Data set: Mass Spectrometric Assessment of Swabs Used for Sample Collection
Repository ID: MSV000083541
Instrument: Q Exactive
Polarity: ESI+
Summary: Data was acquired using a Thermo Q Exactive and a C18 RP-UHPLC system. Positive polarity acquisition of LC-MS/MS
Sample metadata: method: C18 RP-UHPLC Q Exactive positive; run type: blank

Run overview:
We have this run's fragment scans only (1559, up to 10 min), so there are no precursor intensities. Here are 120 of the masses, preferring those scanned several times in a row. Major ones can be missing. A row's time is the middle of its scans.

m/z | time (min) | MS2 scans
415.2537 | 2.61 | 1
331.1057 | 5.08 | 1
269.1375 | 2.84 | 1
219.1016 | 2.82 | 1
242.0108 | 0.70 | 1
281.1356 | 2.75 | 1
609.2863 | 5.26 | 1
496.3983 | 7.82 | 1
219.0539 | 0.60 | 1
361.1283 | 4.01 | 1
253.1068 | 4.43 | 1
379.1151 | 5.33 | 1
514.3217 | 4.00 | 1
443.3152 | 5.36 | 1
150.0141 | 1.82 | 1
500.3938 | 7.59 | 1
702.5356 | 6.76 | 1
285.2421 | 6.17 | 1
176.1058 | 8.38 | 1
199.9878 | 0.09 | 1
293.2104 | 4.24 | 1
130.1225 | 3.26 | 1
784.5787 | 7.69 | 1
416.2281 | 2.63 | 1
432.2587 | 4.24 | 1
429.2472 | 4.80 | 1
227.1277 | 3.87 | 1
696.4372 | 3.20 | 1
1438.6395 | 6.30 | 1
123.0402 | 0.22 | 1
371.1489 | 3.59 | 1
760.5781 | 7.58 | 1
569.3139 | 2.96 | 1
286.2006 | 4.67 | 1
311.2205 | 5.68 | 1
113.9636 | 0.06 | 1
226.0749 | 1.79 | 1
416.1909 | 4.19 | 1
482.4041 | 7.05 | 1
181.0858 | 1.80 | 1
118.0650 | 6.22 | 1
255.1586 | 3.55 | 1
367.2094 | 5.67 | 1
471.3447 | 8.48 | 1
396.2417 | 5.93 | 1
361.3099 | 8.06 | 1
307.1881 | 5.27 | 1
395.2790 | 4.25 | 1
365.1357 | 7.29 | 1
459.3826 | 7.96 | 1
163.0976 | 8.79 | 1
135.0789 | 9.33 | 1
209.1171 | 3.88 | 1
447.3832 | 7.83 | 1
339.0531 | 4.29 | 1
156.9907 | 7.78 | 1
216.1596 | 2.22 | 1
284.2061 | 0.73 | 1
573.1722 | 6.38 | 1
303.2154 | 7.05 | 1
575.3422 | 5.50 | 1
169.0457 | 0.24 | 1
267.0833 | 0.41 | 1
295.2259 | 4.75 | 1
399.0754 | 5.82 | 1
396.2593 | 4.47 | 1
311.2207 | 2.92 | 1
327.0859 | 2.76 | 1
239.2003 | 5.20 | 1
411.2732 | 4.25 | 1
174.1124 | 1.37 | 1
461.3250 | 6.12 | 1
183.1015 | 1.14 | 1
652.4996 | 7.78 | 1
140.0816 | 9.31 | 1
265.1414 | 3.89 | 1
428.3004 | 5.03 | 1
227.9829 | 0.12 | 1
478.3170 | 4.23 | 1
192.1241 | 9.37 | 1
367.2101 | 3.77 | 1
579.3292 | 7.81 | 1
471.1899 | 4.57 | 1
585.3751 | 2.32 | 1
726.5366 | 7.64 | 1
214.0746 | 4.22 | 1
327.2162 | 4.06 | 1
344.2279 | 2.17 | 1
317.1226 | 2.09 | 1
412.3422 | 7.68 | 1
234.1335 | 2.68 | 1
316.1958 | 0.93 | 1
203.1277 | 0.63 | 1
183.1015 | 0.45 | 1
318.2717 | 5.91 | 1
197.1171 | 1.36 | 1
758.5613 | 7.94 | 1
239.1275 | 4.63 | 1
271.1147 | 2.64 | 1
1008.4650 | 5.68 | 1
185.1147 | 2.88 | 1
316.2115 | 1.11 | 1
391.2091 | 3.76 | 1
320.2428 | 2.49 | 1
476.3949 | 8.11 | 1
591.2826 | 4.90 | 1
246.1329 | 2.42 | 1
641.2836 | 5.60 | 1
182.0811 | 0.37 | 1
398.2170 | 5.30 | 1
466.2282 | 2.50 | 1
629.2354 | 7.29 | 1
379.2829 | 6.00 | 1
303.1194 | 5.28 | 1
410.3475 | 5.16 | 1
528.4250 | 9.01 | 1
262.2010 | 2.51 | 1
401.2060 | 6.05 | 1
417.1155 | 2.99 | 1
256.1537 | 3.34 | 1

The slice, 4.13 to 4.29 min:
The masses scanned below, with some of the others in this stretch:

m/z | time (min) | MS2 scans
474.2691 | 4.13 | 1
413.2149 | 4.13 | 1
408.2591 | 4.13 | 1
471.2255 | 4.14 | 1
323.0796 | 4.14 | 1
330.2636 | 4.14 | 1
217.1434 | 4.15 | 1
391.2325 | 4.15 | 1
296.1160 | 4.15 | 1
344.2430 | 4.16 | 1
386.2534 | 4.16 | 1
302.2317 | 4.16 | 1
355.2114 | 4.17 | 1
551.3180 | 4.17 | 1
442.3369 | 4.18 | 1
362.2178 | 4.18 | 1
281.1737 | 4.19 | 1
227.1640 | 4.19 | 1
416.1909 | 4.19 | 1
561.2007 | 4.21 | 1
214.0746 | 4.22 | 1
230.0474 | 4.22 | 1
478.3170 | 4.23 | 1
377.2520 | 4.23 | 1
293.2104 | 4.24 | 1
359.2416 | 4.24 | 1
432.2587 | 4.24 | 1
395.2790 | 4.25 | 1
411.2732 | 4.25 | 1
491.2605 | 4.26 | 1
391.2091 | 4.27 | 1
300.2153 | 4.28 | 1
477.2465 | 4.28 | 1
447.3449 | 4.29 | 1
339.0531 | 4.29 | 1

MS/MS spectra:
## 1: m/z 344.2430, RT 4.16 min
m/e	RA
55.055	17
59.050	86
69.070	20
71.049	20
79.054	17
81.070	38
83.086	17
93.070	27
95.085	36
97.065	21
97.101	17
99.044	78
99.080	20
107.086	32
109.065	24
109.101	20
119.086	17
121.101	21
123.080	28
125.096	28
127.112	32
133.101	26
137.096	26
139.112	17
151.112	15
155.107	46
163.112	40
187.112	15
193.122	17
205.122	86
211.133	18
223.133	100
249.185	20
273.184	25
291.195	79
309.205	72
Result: Likely formula C18H30O5 ([M+NH4]+, ion C18H34NO5+).
Peak formulas, by exact mass:
  55.055: C4H7+
  59.050: C3H7O+
  69.070: C5H9+
  71.049: C4H7O+
  79.054: C6H7+
  81.070: C6H9+
  83.086: C6H11+
  93.070: C7H9+
  95.085: C7H11+
  97.065: C6H9O+
  97.101: C7H13+
  99.044: C5H7O2+
  99.080: C6H11O+
  107.086: C8H11+
  109.065: C7H9O+
  109.101: C8H13+
  119.086: C9H11+
  121.101: C9H13+
  123.080: C8H11O+
  125.096: C8H13O+
  127.112: C8H15O+
  133.101: C10H13+
  137.096: C9H13O+
  139.112: C9H15O+
  151.112: C10H15O+
  155.107: C9H15O2+
  163.112: C11H15O+
  187.112: C13H15O+
  211.133: C12H19O3+
  249.185: C16H25O2+
  273.184: C18H25O2+
  291.195: C18H27O3+ (loss of 2 H2O + NH3)
  309.205: C18H29O4+ (loss of H2O + NH3)

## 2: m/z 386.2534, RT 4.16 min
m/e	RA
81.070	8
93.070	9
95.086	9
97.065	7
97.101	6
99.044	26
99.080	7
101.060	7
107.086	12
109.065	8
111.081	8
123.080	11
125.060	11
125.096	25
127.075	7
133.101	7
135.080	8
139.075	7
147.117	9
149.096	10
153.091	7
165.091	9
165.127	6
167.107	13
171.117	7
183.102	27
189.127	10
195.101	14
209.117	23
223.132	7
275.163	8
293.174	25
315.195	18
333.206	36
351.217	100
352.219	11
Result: Best ion formula, uncertain: C20H36NO6+.
Peak formulas, by exact mass:
  81.070: C6H9+
  93.070: C7H9+
  95.086: C7H11+
  97.065: C6H9O+
  97.101: C7H13+
  99.044: C5H7O2+
  99.080: C6H11O+
  101.060: C5H9O2+
  107.086: C8H11+
  109.065: C7H9O+
  111.081: C7H11O+
  123.080: C8H11O+
  125.060: C7H9O2+
  125.096: C8H13O+
  127.075: C7H11O2+
  133.101: C10H13+
  135.080: C9H11O+
  139.075: C8H11O2+
  147.117: C11H15+
  149.096: C10H13O+
  153.091: C9H13O2+
  165.091: C10H13O2+
  165.127: C11H17O+
  167.107: C10H15O2+
  171.117: C13H15+
  183.102: C10H15O3+
  189.127: C13H17O+
  195.101: C11H15O3+
  209.117: C12H17O3+
  223.132: C13H19O3+
  275.163: C17H23O3+
  293.174: C17H25O4+
  315.195: C20H27O3+
  333.206: C20H29O4+ (loss of 2 H2O + NH3)
  351.217: C20H31O5+ (loss of H2O + NH3)

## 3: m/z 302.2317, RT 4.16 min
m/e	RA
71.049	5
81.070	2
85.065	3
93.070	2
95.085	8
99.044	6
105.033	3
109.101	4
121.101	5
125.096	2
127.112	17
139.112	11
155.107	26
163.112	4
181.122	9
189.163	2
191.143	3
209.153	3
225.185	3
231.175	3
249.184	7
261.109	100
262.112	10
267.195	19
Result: Likely formula C16H28O4 ([M+NH4]+, ion C16H32NO4+). Some main peaks are unassigned, so the spectrum may be mixed.

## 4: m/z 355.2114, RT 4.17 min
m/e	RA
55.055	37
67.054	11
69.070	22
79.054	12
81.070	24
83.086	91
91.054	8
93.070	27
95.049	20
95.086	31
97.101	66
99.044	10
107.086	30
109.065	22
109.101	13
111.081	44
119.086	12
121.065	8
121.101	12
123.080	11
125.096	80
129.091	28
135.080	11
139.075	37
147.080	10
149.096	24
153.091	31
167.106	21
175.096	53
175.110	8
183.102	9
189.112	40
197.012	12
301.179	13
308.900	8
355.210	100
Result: Best ion formula, uncertain: C19H31O6+.
Peak formulas, by exact mass:
  55.055: C4H7+
  67.054: C5H7+
  69.070: C5H9+
  79.054: C6H7+
  81.070: C6H9+
  83.086: C6H11+
  91.054: C7H7+
  93.070: C7H9+
  95.049: C6H7O+
  95.086: C7H11+
  97.101: C7H13+
  99.044: C5H7O2+
  107.086: C8H11+
  109.065: C7H9O+
  109.101: C8H13+
  111.081: C7H11O+
  119.086: C9H11+
  121.065: C8H9O+
  121.101: C9H13+
  123.080: C8H11O+
  125.096: C8H13O+
  129.091: C7H13O2+
  135.080: C9H11O+
  139.075: C8H11O2+
  147.080: C10H11O+
  149.096: C10H13O+
  153.091: C9H13O2+
  167.106: C10H15O2+
  175.096: C8H15O4+
  183.102: C10H15O3+
  189.112: C9H17O4+
  301.179: C19H25O3+ (loss of 3 H2O)
  355.210: C19H31O6+ (precursor)

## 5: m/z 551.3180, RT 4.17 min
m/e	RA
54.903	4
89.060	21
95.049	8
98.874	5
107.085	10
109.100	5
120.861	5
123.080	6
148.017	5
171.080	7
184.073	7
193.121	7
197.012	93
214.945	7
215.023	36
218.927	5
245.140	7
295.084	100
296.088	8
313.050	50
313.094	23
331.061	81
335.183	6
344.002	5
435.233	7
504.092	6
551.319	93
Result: Best ion formula, uncertain: C30H47O9+. A better scan would help confirm this. Some main peaks are unassigned, so the spectrum may be mixed.

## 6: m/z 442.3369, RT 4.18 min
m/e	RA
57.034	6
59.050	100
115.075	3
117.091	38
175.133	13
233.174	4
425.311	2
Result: [M+NH4]+ of C21H44O8, probably PPG (7), CC(O)COC(C)COC(C)COC(C)COC(C)COC(C)COC(C)CO. Likely class: Organooxygen compounds.
Peak formulas, by exact mass:
  57.034: C3H5O+
  59.050: C3H7O+
  117.091: C6H13O2+
  175.133: C9H19O3+
Candidates for C21H44O8 [M+NH4]+, with the chance of each:
  PPG (7), CC(O)COC(C)COC(C)COC(C)COC(C)COC(C)COC(C)CO: 0.86
  CC(O)COCC(C)OCC(C)OCC(C)OCC(C)OCC(C)OCC(C)O: 0.03
  not listed: 0.11

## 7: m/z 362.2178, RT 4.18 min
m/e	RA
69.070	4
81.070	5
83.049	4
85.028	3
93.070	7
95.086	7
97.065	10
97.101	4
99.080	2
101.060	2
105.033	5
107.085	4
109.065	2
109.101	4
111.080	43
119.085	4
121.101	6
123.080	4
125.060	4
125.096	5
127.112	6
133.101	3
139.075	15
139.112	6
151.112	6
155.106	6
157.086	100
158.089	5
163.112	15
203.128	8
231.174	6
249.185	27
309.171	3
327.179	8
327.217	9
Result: Likely formula C17H28O7 ([M+NH4]+, ion C17H32NO7+).
Peak formulas, by exact mass:
  69.070: C5H9+
  81.070: C6H9+
  93.070: C7H9+
  95.086: C7H11+
  97.065: C6H9O+
  105.033: C7H5O+
  109.101: C8H13+
  111.080: C7H11O+
  121.101: C9H13+
  125.060: C7H9O2+
  125.096: C8H13O+
  127.112: C8H15O+
  139.075: C8H11O2+
  139.112: C9H15O+
  151.112: C10H15O+
  155.106: C9H15O2+
  157.086: C8H13O3+
  163.112: C11H15O+
  203.128: C10H19O4+
  231.174: C16H23O+
  249.185: C16H25O2+
  327.179: C17H27O6+ (loss of H2O + NH3)
Candidates for C17H28O7 [M+NH4]+, with the chance of each:
  Monic acid A, CC(=CC(=O)O)CC1OCC(CC2OC2C(C)C(C)O)C(O)C1O: 0.28
  not listed: 0.72

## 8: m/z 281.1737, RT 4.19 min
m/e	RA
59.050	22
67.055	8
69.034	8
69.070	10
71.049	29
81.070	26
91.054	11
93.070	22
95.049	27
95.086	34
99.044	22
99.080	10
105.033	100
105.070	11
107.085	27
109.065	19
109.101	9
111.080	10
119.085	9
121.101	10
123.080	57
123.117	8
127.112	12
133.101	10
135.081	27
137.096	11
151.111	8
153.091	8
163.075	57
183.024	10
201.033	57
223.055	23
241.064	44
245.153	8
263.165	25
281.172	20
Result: Composition C16H25O4+; not identified further.
Peak formulas, by exact mass:
  59.050: C3H7O+
  67.055: C5H7+
  69.034: C4H5O+
  69.070: C5H9+
  71.049: C4H7O+
  81.070: C6H9+
  91.054: C7H7+
  93.070: C7H9+
  95.049: C6H7O+
  95.086: C7H11+
  99.044: C5H7O2+
  99.080: C6H11O+
  105.033: C7H5O+
  105.070: C8H9+
  107.085: C8H11+
  109.065: C7H9O+
  109.101: C8H13+
  111.080: C7H11O+
  119.085: C9H11+
  121.101: C9H13+
  123.080: C8H11O+
  123.117: C9H15+
  127.112: C8H15O+
  133.101: C10H13+
  135.081: C9H11O+
  137.096: C9H13O+
  151.111: C10H15O+
  153.091: C9H13O2+
  163.075: C10H11O2+
  245.153: C16H21O2+ (loss of 2 H2O)
  263.165: C16H23O3+ (loss of H2O)
  281.172: C16H25O4+ (precursor)

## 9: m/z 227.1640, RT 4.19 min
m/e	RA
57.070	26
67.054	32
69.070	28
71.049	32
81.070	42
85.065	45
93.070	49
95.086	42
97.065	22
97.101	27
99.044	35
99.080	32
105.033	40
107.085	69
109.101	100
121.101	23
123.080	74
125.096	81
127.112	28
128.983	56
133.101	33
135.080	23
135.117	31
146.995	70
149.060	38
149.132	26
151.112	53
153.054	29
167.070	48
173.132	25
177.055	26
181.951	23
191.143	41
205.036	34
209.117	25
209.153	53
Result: Likely formula C13H22O3 ([M+H]+, ion C13H23O3+).
Peak formulas, by exact mass:
  57.070: C4H9+
  67.054: C5H7+
  69.070: C5H9+
  71.049: C4H7O+
  81.070: C6H9+
  85.065: C5H9O+
  93.070: C7H9+
  95.086: C7H11+
  97.065: C6H9O+
  97.101: C7H13+
  99.044: C5H7O2+
  99.080: C6H11O+
  105.033: C7H5O+
  107.085: C8H11+
  109.101: C8H13+
  121.101: C9H13+
  123.080: C8H11O+
  125.096: C8H13O+
  127.112: C8H15O+
  133.101: C10H13+
  135.117: C10H15+ (loss of C3H8O3)
  149.132: C11H17+ (loss of C2H6O3)
  151.112: C10H15O+ (loss of C3H8O2)
  173.132: C13H17+ (loss of 3 H2O)
  191.143: C13H19O+ (loss of 2 H2O)
  209.153: C13H21O2+ (loss of H2O)

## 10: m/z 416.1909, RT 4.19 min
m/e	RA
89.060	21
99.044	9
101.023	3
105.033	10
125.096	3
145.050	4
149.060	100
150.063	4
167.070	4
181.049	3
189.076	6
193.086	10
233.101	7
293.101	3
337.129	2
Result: Likely formula C19H26O9 ([M+NH4]+, ion C19H30NO9+). Likely class: Benzene and substituted derivatives.
Peak formulas, by exact mass:
  89.060: C4H9O2+
  99.044: C5H7O2+
  105.033: C7H5O+
  145.050: C6H9O4+
  149.060: C9H9O2+
  189.076: C8H13O5+
  193.086: C11H13O3+
  233.101: C10H17O6+
Candidates for C19H26O9 [M+NH4]+, with the chance of each:
  O=C(CCC(=O)OCCOCCOC(=O)c1ccccc1)OCCOCCO (in silico): 0.21
  not listed: 0.79

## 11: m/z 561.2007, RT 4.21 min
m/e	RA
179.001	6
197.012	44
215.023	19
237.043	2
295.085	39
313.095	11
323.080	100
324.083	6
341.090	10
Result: Ranked ion formulas (unconfirmed): C26H33N4O8S+ 0.16.

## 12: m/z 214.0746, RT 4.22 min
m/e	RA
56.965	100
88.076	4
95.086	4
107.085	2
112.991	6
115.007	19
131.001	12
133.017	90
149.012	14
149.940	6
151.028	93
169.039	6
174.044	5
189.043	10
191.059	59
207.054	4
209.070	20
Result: Reads as calcium adduct ion (CaC8H16NO3+).

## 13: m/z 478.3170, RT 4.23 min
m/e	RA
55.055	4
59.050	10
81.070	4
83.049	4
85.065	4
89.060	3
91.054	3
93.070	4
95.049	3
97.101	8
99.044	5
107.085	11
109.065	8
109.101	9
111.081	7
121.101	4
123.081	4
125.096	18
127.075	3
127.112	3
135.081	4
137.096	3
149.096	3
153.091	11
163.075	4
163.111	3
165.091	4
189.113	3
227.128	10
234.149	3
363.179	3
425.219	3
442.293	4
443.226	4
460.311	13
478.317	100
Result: Best ion formula, uncertain: C27H44NO6+.
Peak formulas, by exact mass:
  55.055: C4H7+
  59.050: C3H7O+
  81.070: C6H9+
  83.049: C5H7O+
  85.065: C5H9O+
  91.054: C7H7+
  93.070: C7H9+
  95.049: C6H7O+
  97.101: C7H13+
  99.044: C5H7O2+
  107.085: C8H11+
  109.065: C7H9O+
  109.101: C8H13+
  111.081: C7H11O+
  121.101: C9H13+
  123.081: C8H11O+
  125.096: C8H13O+
  127.075: C7H11O2+
  127.112: C8H15O+
  135.081: C9H11O+
  137.096: C9H13O+
  149.096: C10H13O+
  153.091: C9H13O2+
  163.075: C10H11O2+
  163.111: C11H15O+
  165.091: C10H13O2+
  189.113: C9H17O4+
  227.128: C12H19O4+
  234.149: C14H20NO2+
  363.179: C20H27O6+
  442.293: C27H40NO4+ (loss of 2 H2O)
  478.317: C27H44NO6+ (precursor)

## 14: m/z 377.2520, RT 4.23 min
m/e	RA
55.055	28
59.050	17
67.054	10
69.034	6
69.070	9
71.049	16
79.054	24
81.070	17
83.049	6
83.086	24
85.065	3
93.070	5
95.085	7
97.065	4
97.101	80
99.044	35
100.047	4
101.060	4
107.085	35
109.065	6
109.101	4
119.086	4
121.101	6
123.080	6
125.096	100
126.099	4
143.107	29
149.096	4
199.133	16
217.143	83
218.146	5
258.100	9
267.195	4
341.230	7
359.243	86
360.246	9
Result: Best ion formula, uncertain: C19H37O7+.
Peak formulas, by exact mass:
  55.055: C4H7+
  59.050: C3H7O+
  67.054: C5H7+
  69.034: C4H5O+
  69.070: C5H9+
  71.049: C4H7O+
  79.054: C6H7+
  81.070: C6H9+
  83.049: C5H7O+
  83.086: C6H11+
  93.070: C7H9+
  95.085: C7H11+
  97.101: C7H13+
  99.044: C5H7O2+
  101.060: C5H9O2+
  107.085: C8H11+
  109.065: C7H9O+
  109.101: C8H13+
  119.086: C9H11+
  121.101: C9H13+
  123.080: C8H11O+
  125.096: C8H13O+
  143.107: C8H15O2+
  149.096: C10H13O+
  199.133: C11H19O3+
  217.143: C11H21O4+
  267.195: C16H27O3+
  359.243: C19H35O6+ (loss of H2O)

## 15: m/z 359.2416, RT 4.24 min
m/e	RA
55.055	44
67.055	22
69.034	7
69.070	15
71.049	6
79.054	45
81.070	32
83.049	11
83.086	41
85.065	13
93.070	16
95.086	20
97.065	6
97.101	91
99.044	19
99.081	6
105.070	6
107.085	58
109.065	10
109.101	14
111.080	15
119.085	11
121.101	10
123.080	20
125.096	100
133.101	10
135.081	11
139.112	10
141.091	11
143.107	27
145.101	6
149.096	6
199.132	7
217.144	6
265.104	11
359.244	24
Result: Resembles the [M+H]+ spectrum of Bonactin (CCC(O)CC1CCC(C(C)C(=O)OC(C)CC2CCC(C(C)C(=O)O)O2)O1, m/z 401.2534); the precursor differs by -C2H2O. That gives C19H34O6 ([M+H]+). Treat the relationship as a lead only.
Peak formulas, by exact mass:
  55.055: C4H7+
  67.055: C5H7+
  69.034: C4H5O+
  69.070: C5H9+
  71.049: C4H7O+
  79.054: C6H7+
  81.070: C6H9+
  83.049: C5H7O+
  83.086: C6H11+
  85.065: C5H9O+
  93.070: C7H9+
  95.086: C7H11+
  97.065: C6H9O+
  97.101: C7H13+
  99.044: C5H7O2+
  105.070: C8H9+
  107.085: C8H11+
  109.065: C7H9O+
  111.080: C7H11O+
  121.101: C9H13+
  123.080: C8H11O+
  125.096: C8H13O+
  139.112: C9H15O+
  143.107: C8H15O2+
  145.101: C11H13+
  149.096: C10H13O+
  199.132: C11H19O3+
  359.244: C19H35O6+ (precursor)

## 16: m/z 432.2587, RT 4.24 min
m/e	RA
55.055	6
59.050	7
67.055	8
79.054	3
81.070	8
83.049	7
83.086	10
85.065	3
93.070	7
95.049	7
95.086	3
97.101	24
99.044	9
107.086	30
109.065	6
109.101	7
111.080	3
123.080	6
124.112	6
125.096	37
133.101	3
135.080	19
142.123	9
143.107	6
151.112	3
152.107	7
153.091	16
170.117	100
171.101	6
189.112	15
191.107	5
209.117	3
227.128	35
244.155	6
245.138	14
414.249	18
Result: Composition C21H38NO8+; not identified further.
Peak formulas, by exact mass:
  55.055: C4H7+
  59.050: C3H7O+
  67.055: C5H7+
  81.070: C6H9+
  83.049: C5H7O+
  83.086: C6H11+
  93.070: C7H9+
  95.049: C6H7O+
  97.101: C7H13+
  99.044: C5H7O2+
  107.086: C8H11+
  109.065: C7H9O+
  109.101: C8H13+
  123.080: C8H11O+
  124.112: C8H14N+
  125.096: C8H13O+
  135.080: C9H11O+
  142.123: C8H16NO+
  143.107: C8H15O2+
  152.107: C9H14NO+
  153.091: C9H13O2+
  170.117: C9H16NO2+
  171.101: C9H15O3+
  189.112: C9H17O4+
  191.107: C12H15O2+
  227.128: C12H19O4+
  244.155: C12H22NO4+
  245.138: C12H21O5+
  414.249: C21H36NO7+ (loss of H2O)

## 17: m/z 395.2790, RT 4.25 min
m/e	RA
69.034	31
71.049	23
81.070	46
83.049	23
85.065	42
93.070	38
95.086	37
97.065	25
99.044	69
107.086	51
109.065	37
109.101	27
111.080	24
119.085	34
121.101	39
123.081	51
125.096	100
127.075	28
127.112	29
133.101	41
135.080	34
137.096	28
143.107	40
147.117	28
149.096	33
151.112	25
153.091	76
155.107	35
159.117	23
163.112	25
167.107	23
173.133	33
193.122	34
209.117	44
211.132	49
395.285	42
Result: Best ion formula, uncertain: C23H39O5+.
Peak formulas, by exact mass:
  69.034: C4H5O+
  71.049: C4H7O+
  81.070: C6H9+
  83.049: C5H7O+
  85.065: C5H9O+
  93.070: C7H9+
  95.086: C7H11+
  97.065: C6H9O+
  99.044: C5H7O2+
  107.086: C8H11+
  109.065: C7H9O+
  109.101: C8H13+
  111.080: C7H11O+
  119.085: C9H11+
  121.101: C9H13+
  123.081: C8H11O+
  125.096: C8H13O+
  127.075: C7H11O2+
  127.112: C8H15O+
  133.101: C10H13+
  135.080: C9H11O+
  137.096: C9H13O+
  143.107: C8H15O2+
  147.117: C11H15+
  149.096: C10H13O+
  151.112: C10H15O+
  153.091: C9H13O2+
  155.107: C9H15O2+
  159.117: C12H15+
  163.112: C11H15O+
  167.107: C10H15O2+
  173.133: C13H17+
  193.122: C12H17O2+
  209.117: C12H17O3+
  211.132: C12H19O3+

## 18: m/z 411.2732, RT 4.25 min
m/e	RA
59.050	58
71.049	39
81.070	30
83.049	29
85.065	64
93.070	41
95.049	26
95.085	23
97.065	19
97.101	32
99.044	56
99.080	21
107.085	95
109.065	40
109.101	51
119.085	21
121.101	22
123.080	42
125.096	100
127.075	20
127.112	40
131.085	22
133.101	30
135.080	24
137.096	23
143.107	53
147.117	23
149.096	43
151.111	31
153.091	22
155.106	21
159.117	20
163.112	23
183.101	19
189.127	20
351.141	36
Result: Likely formula C23H38O6 ([M+H]+, ion C23H39O6+).
Peak formulas, by exact mass:
  59.050: C3H7O+
  71.049: C4H7O+
  81.070: C6H9+
  83.049: C5H7O+
  85.065: C5H9O+
  93.070: C7H9+
  95.049: C6H7O+
  95.085: C7H11+
  97.065: C6H9O+
  97.101: C7H13+
  99.044: C5H7O2+
  99.080: C6H11O+
  107.085: C8H11+
  109.065: C7H9O+
  109.101: C8H13+
  119.085: C9H11+
  121.101: C9H13+
  123.080: C8H11O+
  125.096: C8H13O+
  127.075: C7H11O2+
  127.112: C8H15O+
  131.085: C10H11+
  133.101: C10H13+
  135.080: C9H11O+
  137.096: C9H13O+
  143.107: C8H15O2+
  147.117: C11H15+
  149.096: C10H13O+
  151.111: C10H15O+
  153.091: C9H13O2+
  155.106: C9H15O2+
  159.117: C12H15+
  163.112: C11H15O+
  183.101: C10H15O3+
  189.127: C13H17O+

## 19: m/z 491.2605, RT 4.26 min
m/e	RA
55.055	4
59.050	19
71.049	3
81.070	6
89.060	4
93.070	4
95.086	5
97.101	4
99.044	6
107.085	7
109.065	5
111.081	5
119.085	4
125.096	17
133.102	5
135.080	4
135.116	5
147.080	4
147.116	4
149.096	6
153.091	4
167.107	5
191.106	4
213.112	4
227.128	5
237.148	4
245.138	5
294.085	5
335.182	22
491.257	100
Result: Low-mass fragments fit 149.096 C10H13O+, 147.116 C11H15+, 135.116 C10H15+, 133.102 C10H13+, 119.085 C9H11+, 111.081 C7H11O+, 109.065 C7H9O+, 107.085 C8H11+, 97.101 C7H13+, 95.086 C7H11+, 93.070 C7H9+, 89.060 C4H9O2+, 81.070 C6H9+, 59.050 C3H7O+, 55.055 C4H7+. Ranked ion formulas (unconfirmed): C22H39N2O10+ 0.15.

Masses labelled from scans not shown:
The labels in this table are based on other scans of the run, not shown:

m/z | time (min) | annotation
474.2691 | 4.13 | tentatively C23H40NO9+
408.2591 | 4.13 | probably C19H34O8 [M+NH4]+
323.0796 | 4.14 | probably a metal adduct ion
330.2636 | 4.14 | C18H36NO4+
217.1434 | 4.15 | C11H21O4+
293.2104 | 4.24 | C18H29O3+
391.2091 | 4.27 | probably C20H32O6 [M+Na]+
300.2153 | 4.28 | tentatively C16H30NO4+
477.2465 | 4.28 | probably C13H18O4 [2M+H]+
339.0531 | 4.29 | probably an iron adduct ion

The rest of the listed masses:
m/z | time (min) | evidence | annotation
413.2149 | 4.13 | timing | probably [M+Na]+ of the molecule that gives 408.2591 (C19H34O8)
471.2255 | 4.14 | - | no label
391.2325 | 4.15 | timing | probably [M+H]+ of the molecule that gives 408.2591 (C19H34O8)
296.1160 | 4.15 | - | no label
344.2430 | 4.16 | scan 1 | probably C18H30O5 [M+NH4]+
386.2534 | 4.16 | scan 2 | tentatively C20H36NO6+
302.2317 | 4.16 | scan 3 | probably C16H28O4 [M+NH4]+ (the spectrum may be mixed)
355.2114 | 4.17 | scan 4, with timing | probably [M+H-2H2O]+ of the molecule that gives 408.2591 (C19H34O8)
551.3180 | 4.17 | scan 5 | tentatively C30H47O9+ (the spectrum may be mixed)
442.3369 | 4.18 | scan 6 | likely PPG (7), C21H44O8 [M+NH4]+, usually a lab contaminant
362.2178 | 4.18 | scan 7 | probably C17H28O7 [M+NH4]+
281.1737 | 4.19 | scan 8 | C16H25O4+
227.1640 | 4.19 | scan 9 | probably C13H22O3 [M+H]+
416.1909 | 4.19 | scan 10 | probably C19H26O9 [M+NH4]+
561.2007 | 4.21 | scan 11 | no label
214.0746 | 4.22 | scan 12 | probably a calcium adduct ion
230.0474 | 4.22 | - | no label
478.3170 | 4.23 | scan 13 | tentatively C27H44NO6+
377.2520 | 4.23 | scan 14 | tentatively C19H37O7+
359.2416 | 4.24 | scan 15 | probably C19H34O6 [M+H]+
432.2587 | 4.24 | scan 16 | C21H38NO8+
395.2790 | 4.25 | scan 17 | tentatively C23H39O5+
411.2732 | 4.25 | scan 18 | probably C23H38O6 [M+H]+
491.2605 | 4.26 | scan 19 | no label
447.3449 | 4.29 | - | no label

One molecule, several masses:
- At 4.13 min, 4 masses probably come from one molecule, C19H34O8: 408.2591 [M+NH4]+, 391.2325 [M+H]+, 413.2149 [M+Na]+ and 355.2114 [M+H-2H2O]+.